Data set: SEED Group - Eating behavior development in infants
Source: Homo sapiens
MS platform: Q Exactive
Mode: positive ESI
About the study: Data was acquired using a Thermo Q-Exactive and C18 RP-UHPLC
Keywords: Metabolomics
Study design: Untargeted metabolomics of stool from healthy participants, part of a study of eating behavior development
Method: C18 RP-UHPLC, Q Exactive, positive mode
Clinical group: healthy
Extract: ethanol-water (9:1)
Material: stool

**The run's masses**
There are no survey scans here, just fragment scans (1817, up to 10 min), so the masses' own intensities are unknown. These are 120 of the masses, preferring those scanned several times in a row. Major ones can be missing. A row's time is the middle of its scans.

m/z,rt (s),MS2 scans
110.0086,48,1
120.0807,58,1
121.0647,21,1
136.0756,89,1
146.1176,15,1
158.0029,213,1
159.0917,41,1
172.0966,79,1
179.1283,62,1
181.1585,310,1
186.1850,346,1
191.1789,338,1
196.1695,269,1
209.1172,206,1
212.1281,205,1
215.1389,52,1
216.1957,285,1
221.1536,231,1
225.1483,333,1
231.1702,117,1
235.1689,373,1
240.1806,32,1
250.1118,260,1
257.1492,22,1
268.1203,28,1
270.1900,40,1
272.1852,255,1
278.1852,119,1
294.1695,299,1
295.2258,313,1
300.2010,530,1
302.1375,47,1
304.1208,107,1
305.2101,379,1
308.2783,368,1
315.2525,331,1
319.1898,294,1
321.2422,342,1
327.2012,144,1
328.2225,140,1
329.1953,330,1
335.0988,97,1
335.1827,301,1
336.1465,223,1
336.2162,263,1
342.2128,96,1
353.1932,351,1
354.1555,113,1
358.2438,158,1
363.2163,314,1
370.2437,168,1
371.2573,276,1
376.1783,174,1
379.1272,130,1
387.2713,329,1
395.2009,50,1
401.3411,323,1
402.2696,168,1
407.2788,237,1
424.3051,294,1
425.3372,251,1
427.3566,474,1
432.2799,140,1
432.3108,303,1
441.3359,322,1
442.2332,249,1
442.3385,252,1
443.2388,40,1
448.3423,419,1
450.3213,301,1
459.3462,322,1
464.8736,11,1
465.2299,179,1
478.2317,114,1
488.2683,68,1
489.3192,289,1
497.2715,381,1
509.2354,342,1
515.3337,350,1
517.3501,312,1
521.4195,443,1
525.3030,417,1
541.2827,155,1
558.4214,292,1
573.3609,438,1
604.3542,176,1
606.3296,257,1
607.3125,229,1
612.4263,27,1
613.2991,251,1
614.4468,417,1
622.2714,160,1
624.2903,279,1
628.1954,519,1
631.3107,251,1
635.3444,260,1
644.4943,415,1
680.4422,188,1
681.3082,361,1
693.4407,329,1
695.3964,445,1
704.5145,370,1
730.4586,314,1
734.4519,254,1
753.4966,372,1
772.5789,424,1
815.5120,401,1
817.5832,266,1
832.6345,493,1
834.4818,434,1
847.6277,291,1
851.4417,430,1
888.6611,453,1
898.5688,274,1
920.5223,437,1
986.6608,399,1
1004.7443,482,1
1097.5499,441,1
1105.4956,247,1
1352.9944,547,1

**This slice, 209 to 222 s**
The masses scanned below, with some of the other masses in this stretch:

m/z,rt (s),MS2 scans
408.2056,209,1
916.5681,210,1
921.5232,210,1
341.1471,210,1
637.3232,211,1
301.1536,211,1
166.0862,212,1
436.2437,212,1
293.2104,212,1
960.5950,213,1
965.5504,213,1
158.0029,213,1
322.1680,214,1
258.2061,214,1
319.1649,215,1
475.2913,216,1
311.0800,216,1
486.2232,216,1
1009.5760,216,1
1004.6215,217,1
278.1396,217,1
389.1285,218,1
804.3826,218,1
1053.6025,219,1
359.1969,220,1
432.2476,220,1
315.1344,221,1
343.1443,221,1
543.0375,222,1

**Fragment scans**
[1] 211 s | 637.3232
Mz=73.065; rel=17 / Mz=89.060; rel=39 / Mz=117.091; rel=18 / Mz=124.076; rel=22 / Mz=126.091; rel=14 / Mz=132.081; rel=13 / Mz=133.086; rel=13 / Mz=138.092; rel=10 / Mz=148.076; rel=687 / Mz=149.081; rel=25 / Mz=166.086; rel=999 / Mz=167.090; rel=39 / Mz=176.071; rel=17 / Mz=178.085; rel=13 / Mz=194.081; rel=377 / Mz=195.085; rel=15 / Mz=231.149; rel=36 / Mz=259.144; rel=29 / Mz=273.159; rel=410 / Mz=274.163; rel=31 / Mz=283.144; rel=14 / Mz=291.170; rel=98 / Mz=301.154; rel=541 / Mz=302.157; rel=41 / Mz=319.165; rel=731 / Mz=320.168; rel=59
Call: Tentative composition C34H45N4O8+. (p = 0.51).
Peaks: 319.165 C17H23N2O4+ | 301.154 C17H21N2O3+ | 291.170 C16H23N2O3+ | 273.159 C16H21N2O2+ | 194.081 C10H12NO3+ | 166.086 C9H12NO2+ | 148.076 C9H10NO+

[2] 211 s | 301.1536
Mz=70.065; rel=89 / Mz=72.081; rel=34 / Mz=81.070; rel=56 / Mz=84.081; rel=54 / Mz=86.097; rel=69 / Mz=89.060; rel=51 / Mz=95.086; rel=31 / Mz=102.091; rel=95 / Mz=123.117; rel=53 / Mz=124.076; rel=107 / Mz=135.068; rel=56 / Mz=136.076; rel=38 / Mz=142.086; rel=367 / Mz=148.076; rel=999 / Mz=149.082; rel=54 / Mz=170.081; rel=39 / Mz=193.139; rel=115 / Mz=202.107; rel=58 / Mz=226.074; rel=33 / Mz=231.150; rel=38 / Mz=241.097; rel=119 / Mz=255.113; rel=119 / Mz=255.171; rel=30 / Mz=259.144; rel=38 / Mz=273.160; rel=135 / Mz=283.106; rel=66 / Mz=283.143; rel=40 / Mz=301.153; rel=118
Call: Tentative composition C17H21N2O3+. This scan alone may not settle the call. (p = 0.65).
Peaks: 301.153 C17H21N2O3+ precursor | 273.160 C16H21N2O2+ loss of CO | 255.113 C15H15N2O2+ loss of C2H6O | 241.097 C14H13N2O2+ loss of C3H8O | 148.076 C9H10NO+ loss of C8H11NO2 | 142.086 C7H12NO2+ loss of C10H9NO | 124.076 C7H10NO+ loss of C10H11NO2 | 123.117 C9H15+ loss of C8H6N2O3 | 102.091 C5H12NO+ loss of C12H9NO2 | 86.097 C5H12N+ | 84.081 C5H10N+ | 81.070 C6H9+ | 70.065 C4H8N+

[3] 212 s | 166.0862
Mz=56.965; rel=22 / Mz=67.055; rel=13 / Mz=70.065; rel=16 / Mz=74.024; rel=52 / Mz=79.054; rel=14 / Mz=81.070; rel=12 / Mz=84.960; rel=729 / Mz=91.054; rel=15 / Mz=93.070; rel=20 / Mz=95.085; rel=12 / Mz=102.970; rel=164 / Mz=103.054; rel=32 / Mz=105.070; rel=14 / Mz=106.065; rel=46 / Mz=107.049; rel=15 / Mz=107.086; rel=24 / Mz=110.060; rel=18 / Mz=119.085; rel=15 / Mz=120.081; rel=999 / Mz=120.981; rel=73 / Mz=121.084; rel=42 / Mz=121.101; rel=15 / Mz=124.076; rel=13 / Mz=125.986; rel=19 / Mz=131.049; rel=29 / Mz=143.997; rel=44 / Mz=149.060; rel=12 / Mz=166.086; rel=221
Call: Ion C9H12NO2+, likely [M+H]+ of C9H11NO2; structure open. (p = 0.97).
Peaks: 166.086 C9H12NO2+ precursor | 120.081 C8H10N+ loss of CH2O2 | 106.065 C7H8N+ loss of C2H4O2 | 74.024 C2H4NO2+ loss of C7H8
Candidates for C9H11NO2 [M+H]+, with the chance of each: Phenylalanine, NC(Cc1ccccc1)C(=O)O 0.41 | something else 0.59

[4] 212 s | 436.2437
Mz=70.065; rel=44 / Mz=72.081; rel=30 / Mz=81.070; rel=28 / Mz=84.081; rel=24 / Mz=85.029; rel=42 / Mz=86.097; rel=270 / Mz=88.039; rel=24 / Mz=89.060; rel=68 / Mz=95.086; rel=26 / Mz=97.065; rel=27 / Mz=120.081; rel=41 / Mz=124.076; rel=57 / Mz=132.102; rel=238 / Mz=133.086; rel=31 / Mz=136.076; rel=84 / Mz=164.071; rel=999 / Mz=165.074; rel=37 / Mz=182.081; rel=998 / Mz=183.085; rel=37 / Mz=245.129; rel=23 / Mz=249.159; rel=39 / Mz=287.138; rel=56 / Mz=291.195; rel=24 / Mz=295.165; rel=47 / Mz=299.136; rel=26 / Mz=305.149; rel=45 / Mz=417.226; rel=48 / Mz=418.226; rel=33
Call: Tentative composition C22H34N3O6+. (p = 0.55).
Peaks: 305.149 C16H21N2O4+ loss of C6H13NO2 | 295.165 C15H23N2O4+ loss of C7H11NO2 | 287.138 C16H19N2O3+ loss of C6H15NO3 | 182.081 C9H12NO3+ | 164.071 C9H10NO2+ | 136.076 C8H10NO+ | 132.102 C6H14NO2+ | 124.076 C7H10NO+ | 120.081 C8H10N+ | 86.097 C5H12N+ | 85.029 C4H5O2+ | 70.065 C4H8N+

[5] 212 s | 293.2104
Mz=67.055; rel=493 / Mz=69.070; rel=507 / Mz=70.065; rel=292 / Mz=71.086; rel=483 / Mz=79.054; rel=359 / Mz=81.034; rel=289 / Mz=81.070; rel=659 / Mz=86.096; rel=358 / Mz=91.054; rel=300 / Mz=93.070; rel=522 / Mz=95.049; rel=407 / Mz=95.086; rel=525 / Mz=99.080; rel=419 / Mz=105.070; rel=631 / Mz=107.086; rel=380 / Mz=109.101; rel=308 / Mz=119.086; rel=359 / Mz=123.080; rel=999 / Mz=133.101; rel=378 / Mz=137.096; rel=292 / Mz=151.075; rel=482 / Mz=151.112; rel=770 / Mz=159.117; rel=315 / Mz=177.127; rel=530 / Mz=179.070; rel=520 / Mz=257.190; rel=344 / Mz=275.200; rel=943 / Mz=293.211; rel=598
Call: Mass differences fit H2O to 275.200, 2 H2O to 257.190. Low-mass fragments fit 159.117 C12H15+, 151.112 C10H15O+, 137.096 C9H13O+, 133.101 C10H13+, 123.080 C8H11O+, 119.086 C9H11+, 109.101 C8H13+, 107.086 C8H11+, 105.070 C8H9+, 99.080 C6H11O+, 95.086 C7H11+, 95.049 C6H7O+, 93.070 C7H9+, 91.054 C7H7+, 86.096 C5H12N+, 81.070 C6H9+, 81.034 C5H5O+, 79.054 C6H7+, 71.086 C5H11+, 70.065 C4H8N+, 69.070 C5H9+, 67.055 C5H7+. Often a marker: 91.054 (benzyl or tropylium), 86.096 (leucine or isoleucine immonium), 70.065 (proline immonium); isomers are possible.

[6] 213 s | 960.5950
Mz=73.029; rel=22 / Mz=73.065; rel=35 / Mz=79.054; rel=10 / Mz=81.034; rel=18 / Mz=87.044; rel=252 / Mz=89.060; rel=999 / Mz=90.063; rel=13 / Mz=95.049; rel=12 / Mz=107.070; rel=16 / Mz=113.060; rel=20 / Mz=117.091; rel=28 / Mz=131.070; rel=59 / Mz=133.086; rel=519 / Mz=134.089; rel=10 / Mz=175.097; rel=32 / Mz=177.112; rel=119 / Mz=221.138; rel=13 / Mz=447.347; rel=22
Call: Likely OCCOCCOCCOCCOCCOCCOCCOCCOCCOCCOCCOCCOCCOCCOCCOCCOCCOCCOCCOCCOCCO (C42H86O22, [M+NH4]+). (p = 0.77). Class: Organooxygen compounds.
Peaks: 177.112 C8H17O4+ from *CCOCCOCCOCCO | 133.086 C6H13O3+ from *CCOCCOCCO | 131.070 C6H11O3+ | 89.060 C4H9O2+ from *CCOCCO | 87.044 C4H7O2+
Candidates for C42H86O22 [M+NH4]+, with the chance of each: OCCOCCOCCOCCOCCOCCOCCOCCOCCOCCOCCOCCOCCOCCOCCOCCOCCOCCOCCOCCOCCO 0.77 | something else 0.23

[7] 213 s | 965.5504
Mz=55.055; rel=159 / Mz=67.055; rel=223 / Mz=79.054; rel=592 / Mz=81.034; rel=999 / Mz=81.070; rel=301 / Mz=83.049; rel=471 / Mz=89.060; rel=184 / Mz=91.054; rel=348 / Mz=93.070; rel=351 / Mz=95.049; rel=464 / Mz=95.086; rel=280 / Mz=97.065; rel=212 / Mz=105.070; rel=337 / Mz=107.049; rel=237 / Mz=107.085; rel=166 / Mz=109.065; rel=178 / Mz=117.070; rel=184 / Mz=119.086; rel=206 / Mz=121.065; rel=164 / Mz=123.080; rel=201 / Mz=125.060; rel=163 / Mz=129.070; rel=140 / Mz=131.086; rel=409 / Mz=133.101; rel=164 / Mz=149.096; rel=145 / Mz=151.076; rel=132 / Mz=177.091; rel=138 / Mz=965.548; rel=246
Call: Comes out with scan 6, and the two masses fit one molecule, C42H86O22, as [M+NH4]+ there and [M+Na]+ here. Without that clue: Ion C44H85O22+, likely [2M+H]+ of C22H42O11; structure open. This ion alone may not settle the call. (p = 0.73).
Peaks: 965.548 C44H85O22+ precursor | 177.091 C11H13O2+ | 151.076 C9H11O2+ | 149.096 C10H13O+ | 133.101 C10H13+ | 131.086 C10H11+ | 129.070 C10H9+ | 125.060 C7H9O2+ | 123.080 C8H11O+ | 121.065 C8H9O+ | 119.086 C9H11+ | 117.070 C9H9+ | 109.065 C7H9O+ | 107.085 C8H11+ | 107.049 C7H7O+ | 105.070 C8H9+ | 97.065 C6H9O+ | 95.086 C7H11+ | 95.049 C6H7O+ | 93.070 C7H9+ | 91.054 C7H7+ | 89.060 C4H9O2+ | 83.049 C5H7O+ | 81.070 C6H9+ | 81.034 C5H5O+ | 79.054 C6H7+ | 67.055 C5H7+ | 55.055 C4H7+

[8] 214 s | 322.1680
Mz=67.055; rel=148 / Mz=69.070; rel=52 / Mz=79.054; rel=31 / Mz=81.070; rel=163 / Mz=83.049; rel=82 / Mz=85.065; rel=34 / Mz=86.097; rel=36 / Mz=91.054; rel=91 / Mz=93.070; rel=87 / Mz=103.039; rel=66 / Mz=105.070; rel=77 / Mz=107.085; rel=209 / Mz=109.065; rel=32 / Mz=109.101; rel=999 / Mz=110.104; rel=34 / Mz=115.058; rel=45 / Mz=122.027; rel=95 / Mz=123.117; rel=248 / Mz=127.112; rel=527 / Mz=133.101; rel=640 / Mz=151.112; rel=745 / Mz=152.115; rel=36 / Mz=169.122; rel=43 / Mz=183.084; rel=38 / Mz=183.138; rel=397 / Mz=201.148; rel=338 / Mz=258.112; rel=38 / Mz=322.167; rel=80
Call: Tentative composition C14H28NO5S+. (p = 0.80).
Peaks: 322.167 C14H28NO5S+ precursor | 201.148 C11H21O3+ loss of C3H7NO2S | 183.138 C11H19O2+ loss of C3H9NO3S | 169.122 C10H17O2+ loss of C4H11NO3S | 151.112 C10H15O+ | 133.101 C10H13+ | 127.112 C8H15O+ loss of C6H13NO4S | 123.117 C9H15+ loss of C5H13NO5S | 122.027 C3H8NO2S+ | 115.058 C6H11S+ | 109.101 C8H13+ | 107.085 C8H11+ | 105.070 C8H9+ | 103.039 C4H7O3+ | 93.070 C7H9+ | 91.054 C7H7+ | 83.049 C5H7O+ | 81.070 C6H9+ | 69.070 C5H9+ | 67.055 C5H7+

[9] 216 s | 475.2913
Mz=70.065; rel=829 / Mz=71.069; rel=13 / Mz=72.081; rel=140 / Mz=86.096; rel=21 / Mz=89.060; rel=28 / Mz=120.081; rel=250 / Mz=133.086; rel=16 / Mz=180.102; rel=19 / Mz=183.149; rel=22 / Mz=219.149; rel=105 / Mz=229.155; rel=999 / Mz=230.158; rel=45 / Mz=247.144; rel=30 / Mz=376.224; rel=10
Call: Composition C25H39N4O5+; not identified further. (p = 1.00). Class: Polypeptides.
Peaks: 229.155 C11H21N2O3+ | 219.149 C13H19N2O+ | 120.081 C8H10N+ | 72.081 C4H10N+ | 70.065 C4H8N+

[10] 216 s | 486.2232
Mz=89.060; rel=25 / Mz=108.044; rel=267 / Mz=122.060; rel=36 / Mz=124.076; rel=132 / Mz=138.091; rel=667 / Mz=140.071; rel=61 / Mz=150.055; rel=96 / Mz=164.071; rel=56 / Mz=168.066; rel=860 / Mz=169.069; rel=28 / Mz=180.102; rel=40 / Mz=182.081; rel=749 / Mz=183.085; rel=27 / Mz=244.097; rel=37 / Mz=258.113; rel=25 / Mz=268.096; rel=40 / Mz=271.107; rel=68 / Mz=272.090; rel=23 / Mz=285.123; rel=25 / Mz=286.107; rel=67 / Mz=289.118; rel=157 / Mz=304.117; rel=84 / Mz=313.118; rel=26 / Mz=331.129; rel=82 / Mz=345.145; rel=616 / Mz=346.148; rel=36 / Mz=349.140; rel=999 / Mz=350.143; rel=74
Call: Low-mass fragments fit 168.066 C8H10NO3+, 140.071 C7H10NO2+, 138.091 C8H12NO+, 124.076 C7H10NO+, 108.044 C6H6NO+. Ranked ion formulas (unconfirmed): C25H32N3O7+ 0.40.

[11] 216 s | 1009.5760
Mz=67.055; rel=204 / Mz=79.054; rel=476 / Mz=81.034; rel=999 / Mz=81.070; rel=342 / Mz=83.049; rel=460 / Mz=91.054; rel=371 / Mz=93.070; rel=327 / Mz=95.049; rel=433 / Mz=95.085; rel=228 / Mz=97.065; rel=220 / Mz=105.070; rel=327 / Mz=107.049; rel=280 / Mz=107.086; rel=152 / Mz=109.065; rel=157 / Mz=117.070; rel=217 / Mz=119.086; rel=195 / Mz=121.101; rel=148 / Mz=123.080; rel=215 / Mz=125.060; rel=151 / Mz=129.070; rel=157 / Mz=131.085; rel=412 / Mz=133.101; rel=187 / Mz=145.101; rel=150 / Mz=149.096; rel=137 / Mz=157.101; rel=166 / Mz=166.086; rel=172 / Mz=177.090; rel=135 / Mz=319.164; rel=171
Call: Likely OCCOCCOCCOCCOCCOCCOCCOCCOCCOCCOCCOCCOCCOCCOCCOCCOCCOCCOCCOCCOCCOCCO (C44H90O23, [M+Na]+). (p = 0.70). Class: Organooxygen compounds. This ion alone may not settle the call.
Peaks: 177.090 C11H13O2+ | 157.101 C12H13+ | 149.096 C10H13O+ | 145.101 C11H13+ | 133.101 C10H13+ | 131.085 C10H11+ | 129.070 C10H9+ | 125.060 C7H9O2+ | 123.080 C8H11O+ | 119.086 C9H11+ | 117.070 C9H9+ | 109.065 C7H9O+ | 107.086 C8H11+ | 107.049 C7H7O+ | 105.070 C8H9+ | 97.065 C6H9O+ | 95.085 C7H11+ | 95.049 C6H7O+ | 93.070 C7H9+ | 91.054 C7H7+ | 83.049 C5H7O+ | 81.070 C6H9+ | 81.034 C5H5O+ | 79.054 C6H7+ | 67.055 C5H7+

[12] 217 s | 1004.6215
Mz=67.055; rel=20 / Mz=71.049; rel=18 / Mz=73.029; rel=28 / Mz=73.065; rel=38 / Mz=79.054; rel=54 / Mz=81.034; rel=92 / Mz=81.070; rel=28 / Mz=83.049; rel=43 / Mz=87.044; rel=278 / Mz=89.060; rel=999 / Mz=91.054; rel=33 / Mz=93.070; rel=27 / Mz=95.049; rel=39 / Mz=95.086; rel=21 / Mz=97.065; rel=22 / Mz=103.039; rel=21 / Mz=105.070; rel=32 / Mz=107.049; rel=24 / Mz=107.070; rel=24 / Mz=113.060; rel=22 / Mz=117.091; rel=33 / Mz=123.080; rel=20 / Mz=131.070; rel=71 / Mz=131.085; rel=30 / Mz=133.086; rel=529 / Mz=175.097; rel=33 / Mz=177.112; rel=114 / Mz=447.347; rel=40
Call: Elutes with scan 11, and together they fit one molecule, C44H90O23, as [M+Na]+ there and [M+NH4]+ here. Likely OCCOCCOCCOCCOCCOCCOCCOCCOCCOCCOCCOCCOCCOCCOCCOCCOCCOCCOCCOCCOCCOCCO (C44H90O23, [M+NH4]+). (p = 0.73). Class: Organooxygen compounds.
Peaks: 447.347 C28H47O4+ | 177.112 C8H17O4+ from *CCOCCOCCOCCO | 133.086 C6H13O3+ from *CCOCCOCCO | 131.070 C6H11O3+ | 89.060 C4H9O2+ from *CCOCCO | 87.044 C4H7O2+ | 83.049 C5H7O+ | 81.034 C5H5O+ | 79.054 C6H7+
Candidates for C44H90O23 [M+NH4]+, with the chance of each: OCCOCCOCCOCCOCCOCCOCCOCCOCCOCCOCCOCCOCCOCCOCCOCCOCCOCCOCCOCCOCCOCCO 0.73 | something else 0.27

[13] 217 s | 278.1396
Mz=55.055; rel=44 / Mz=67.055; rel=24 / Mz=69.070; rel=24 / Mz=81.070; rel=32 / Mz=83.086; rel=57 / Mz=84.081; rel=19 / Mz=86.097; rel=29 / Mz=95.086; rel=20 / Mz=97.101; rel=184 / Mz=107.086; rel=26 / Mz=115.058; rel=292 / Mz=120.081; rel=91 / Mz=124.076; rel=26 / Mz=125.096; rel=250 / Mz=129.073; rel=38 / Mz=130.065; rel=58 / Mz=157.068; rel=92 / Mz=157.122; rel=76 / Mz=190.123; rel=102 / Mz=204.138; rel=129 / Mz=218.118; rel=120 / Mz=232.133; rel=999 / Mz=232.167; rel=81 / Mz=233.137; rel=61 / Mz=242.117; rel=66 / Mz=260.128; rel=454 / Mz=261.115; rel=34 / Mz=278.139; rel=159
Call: Tentative composition C15H20NO4+. (p = 0.61).
Peaks: 278.139 C15H20NO4+ precursor | 260.128 C15H18NO3+ loss of H2O | 242.117 C15H16NO2+ loss of 2 H2O | 232.133 C14H18NO2+ loss of CH2O2 | 218.118 C13H16NO2+ loss of C2H4O2 | 204.138 C13H18NO+ loss of C2H2O3 | 190.123 C12H16NO+ loss of C3H4O3 | 157.122 C9H17O2+ loss of C6H3NO2 | 130.065 C9H8N+ loss of C6H12O4 | 125.096 C8H13O+ loss of C7H7NO3 | 120.081 C8H10N+ loss of C7H10O4 | 97.101 C7H13+ loss of C8H7NO4 | 83.086 C6H11+ loss of C9H9NO4 | 55.055 C4H7+

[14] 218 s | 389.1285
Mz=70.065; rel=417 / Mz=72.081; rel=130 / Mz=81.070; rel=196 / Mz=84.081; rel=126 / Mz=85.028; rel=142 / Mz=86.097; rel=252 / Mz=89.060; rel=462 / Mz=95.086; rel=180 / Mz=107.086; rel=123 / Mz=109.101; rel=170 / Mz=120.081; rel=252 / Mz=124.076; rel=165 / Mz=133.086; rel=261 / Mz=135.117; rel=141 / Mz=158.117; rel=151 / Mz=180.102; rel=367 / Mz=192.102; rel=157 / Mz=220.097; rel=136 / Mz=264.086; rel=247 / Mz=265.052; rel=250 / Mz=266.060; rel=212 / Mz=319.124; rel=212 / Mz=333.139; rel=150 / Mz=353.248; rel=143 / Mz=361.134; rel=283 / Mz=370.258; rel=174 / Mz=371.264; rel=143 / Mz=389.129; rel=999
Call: Mass differences fit CO to 361.134. Low-mass fragments fit 158.117 C8H16NO2+, 135.117 C10H15+, 133.086 C6H13O3+, 124.076 C7H10NO+, 120.081 C8H10N+, 109.101 C8H13+, 107.086 C8H11+, 95.086 C7H11+, 89.060 C4H9O2+, 86.097 C5H12N+, 85.028 C4H5O2+, 84.081 C5H10N+, 81.070 C6H9+, 72.081 C4H10N+, 70.065 C4H8N+. Often a marker: 133.086 (polyethylene glycol unit), 120.081 (phenylalanine immonium), 89.060 (polyethylene glycol unit); isomers are possible. Ranked ion formulas (unconfirmed): C18H21N4O4S+ 0.16.

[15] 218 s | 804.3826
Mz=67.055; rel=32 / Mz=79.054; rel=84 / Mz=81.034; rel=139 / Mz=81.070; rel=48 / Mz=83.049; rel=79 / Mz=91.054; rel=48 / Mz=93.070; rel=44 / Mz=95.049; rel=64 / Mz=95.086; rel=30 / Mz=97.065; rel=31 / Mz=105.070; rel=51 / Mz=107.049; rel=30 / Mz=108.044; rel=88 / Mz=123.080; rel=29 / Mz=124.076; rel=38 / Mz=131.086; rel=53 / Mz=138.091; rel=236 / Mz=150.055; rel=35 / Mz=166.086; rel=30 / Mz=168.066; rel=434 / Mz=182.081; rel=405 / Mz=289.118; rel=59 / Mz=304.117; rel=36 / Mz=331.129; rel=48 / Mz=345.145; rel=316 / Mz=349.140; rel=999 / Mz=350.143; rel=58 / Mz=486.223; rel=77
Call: Low-mass fragments fit 168.066 C8H10NO3+, 138.091 C8H12NO+, 131.086 C10H11+, 108.044 C6H6NO+, 105.070 C8H9+, 95.049 C6H7O+, 83.049 C5H7O+, 81.034 C5H5O+, 79.054 C6H7+.

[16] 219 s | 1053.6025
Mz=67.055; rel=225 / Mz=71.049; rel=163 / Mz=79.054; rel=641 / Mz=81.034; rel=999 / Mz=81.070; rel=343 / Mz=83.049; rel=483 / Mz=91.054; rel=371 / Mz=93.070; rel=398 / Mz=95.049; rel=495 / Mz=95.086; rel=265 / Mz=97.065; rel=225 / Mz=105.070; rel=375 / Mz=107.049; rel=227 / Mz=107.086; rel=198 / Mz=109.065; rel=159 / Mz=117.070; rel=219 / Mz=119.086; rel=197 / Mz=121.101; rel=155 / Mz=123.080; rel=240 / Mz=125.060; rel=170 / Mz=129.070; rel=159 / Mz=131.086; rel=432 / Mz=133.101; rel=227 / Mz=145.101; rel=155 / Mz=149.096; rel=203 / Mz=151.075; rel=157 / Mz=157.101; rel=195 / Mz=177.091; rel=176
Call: Tentatively OCCOCCOCCOCCOCCOCCOCCOCCOCCOCCOCCOCCOCCOCCOCCOCCOCCOCCOCCOCCOCCOCCOCCO (C46H94O24, [M+Na]+). This ion alone may not settle the call. (p = 0.59).
Peaks: 177.091 C11H13O2+ | 157.101 C12H13+ | 151.075 C9H11O2+ | 149.096 C10H13O+ | 145.101 C11H13+ | 133.101 C10H13+ | 131.086 C10H11+ | 129.070 C10H9+ | 125.060 C7H9O2+ | 123.080 C8H11O+ | 119.086 C9H11+ | 117.070 C9H9+ | 109.065 C7H9O+ | 107.086 C8H11+ | 107.049 C7H7O+ | 105.070 C8H9+ | 97.065 C6H9O+ | 95.086 C7H11+ | 95.049 C6H7O+ | 93.070 C7H9+ | 91.054 C7H7+ | 83.049 C5H7O+ | 81.070 C6H9+ | 81.034 C5H5O+ | 79.054 C6H7+ | 71.049 C4H7O+ | 67.055 C5H7+

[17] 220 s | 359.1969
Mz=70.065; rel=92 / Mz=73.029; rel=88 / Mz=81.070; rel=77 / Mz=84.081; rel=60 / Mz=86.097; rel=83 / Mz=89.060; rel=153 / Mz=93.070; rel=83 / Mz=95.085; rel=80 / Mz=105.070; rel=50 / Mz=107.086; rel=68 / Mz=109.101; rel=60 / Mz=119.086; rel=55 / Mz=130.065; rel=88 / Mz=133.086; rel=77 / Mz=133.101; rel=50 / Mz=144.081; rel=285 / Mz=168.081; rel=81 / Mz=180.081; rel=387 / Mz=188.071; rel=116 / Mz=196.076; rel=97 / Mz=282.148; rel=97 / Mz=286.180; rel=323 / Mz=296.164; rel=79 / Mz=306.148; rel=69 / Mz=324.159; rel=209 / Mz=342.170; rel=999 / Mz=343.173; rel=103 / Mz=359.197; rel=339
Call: Tentative composition C20H27N2O4+. (p = 0.78).
Peaks: 359.197 C20H27N2O4+ precursor | 342.170 C20H24NO4+ loss of NH3 | 324.159 C20H22NO3+ loss of H2O + NH3 | 306.148 C20H20NO2+ loss of 2 H2O + NH3 | 296.164 C19H22NO2+ loss of CH5NO2 | 286.180 C18H24NO2+ loss of C2H3NO2 | 282.148 C18H20NO2+ loss of C2H7NO2 | 196.076 C13H10NO+ loss of C7H17NO3 | 188.071 C11H10NO2+ loss of C9H17NO2 | 180.081 C13H10N+ loss of C7H17NO4 | 168.081 C12H10N+ loss of C8H17NO4 | 144.081 C10H10N+ | 133.101 C10H13+ | 130.065 C9H8N+ | 119.086 C9H11+ | 109.101 C8H13+ | 107.086 C8H11+ | 105.070 C8H9+ | 95.085 C7H11+ | 93.070 C7H9+ | 86.097 C5H12N+ | 84.081 C5H10N+ | 81.070 C6H9+ | 73.029 C3H5O2+ | 70.065 C4H8N+

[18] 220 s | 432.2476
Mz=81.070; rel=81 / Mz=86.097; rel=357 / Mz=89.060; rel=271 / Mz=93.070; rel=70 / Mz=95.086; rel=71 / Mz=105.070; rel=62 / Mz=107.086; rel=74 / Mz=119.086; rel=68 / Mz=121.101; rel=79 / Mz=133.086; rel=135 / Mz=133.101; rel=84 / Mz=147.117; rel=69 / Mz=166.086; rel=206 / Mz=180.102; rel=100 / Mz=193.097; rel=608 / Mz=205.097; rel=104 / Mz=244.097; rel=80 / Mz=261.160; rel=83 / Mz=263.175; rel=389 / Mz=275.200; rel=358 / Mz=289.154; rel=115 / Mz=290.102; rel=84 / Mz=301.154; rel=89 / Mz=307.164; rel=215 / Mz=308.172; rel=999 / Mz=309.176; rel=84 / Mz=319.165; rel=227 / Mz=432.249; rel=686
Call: Low-mass fragments fit 147.117 C11H15+, 133.101 C10H13+, 133.086 C6H13O3+, 119.086 C9H11+, 107.086 C8H11+, 105.070 C8H9+, 95.086 C7H11+, 93.070 C7H9+, 89.060 C4H9O2+, 86.097 C5H12N+, 81.070 C6H9+. Often a marker: 89.060 (polyethylene glycol unit), 86.097 (leucine or isoleucine immonium); isomers are possible. Ranked ion formulas (unconfirmed): C23H34N3O5+ 0.30.

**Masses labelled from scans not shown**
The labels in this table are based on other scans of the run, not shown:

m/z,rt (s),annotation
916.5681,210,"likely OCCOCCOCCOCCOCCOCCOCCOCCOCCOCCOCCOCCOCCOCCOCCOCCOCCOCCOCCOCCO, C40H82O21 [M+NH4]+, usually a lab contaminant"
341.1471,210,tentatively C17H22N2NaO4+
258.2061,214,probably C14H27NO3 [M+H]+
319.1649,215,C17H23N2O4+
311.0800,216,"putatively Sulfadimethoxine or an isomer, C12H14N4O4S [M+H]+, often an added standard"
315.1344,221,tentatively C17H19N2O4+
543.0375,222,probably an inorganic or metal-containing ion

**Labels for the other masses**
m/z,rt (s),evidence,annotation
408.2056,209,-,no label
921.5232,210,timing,"probably [M+Na]+ of the molecule that gives 916.5681 (C40H82O21), usually a lab contaminant"
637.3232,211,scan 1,tentatively C34H45N4O8+
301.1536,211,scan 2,tentatively C17H21N2O3+
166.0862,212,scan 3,probably C9H11NO2 [M+H]+
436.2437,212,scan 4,tentatively C22H34N3O6+
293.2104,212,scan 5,no label
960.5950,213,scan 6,"likely OCCOCCOCCOCCOCCOCCOCCOCCOCCOCCOCCOCCOCCOCCOCCOCCOCCOCCOCCOCCOCCO, C42H86O22 [M+NH4]+, usually a lab contaminant"
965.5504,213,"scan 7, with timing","probably C22H42O11 [2M+H]+, though it may just be [M+Na]+ of the molecule that gives 960.5950 (C42H86O22), usually a lab contaminant"
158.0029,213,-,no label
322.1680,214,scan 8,tentatively C14H28NO5S+
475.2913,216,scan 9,C25H39N4O5+
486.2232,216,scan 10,no label
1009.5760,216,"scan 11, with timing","probably [M+Na]+ of the molecule that gives 1004.6215 (C44H90O23), usually a lab contaminant"
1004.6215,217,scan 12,"likely OCCOCCOCCOCCOCCOCCOCCOCCOCCOCCOCCOCCOCCOCCOCCOCCOCCOCCOCCOCCOCCOCCO, C44H90O23 [M+NH4]+, usually a lab contaminant"
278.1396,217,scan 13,tentatively C15H20NO4+
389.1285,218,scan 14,no label
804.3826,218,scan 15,no label
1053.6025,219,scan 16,"tentatively OCCOCCOCCOCCOCCOCCOCCOCCOCCOCCOCCOCCOCCOCCOCCOCCOCCOCCOCCOCCOCCOCCOCCO, C46H94O24 [M+Na]+, usually a lab contaminant"
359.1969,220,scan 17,tentatively C20H27N2O4+
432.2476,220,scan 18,no label
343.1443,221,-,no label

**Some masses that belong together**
- At 210 s, 2 masses probably come from one molecule, likely OCCOCCOCCOCCOCCOCCOCCOCCOCCOCCOCCOCCOCCOCCOCCOCCOCCOCCOCCOCCO (C40H82O21), usually a lab contaminant: 916.5681 [M+NH4]+ and 921.5232 [M+Na]+.
- At 217 s, 2 masses probably come from one molecule, likely OCCOCCOCCOCCOCCOCCOCCOCCOCCOCCOCCOCCOCCOCCOCCOCCOCCOCCOCCOCCOCCOCCO (C44H90O23), usually a lab contaminant: 1004.6215 [M+NH4]+ and 1009.5760 [M+Na]+.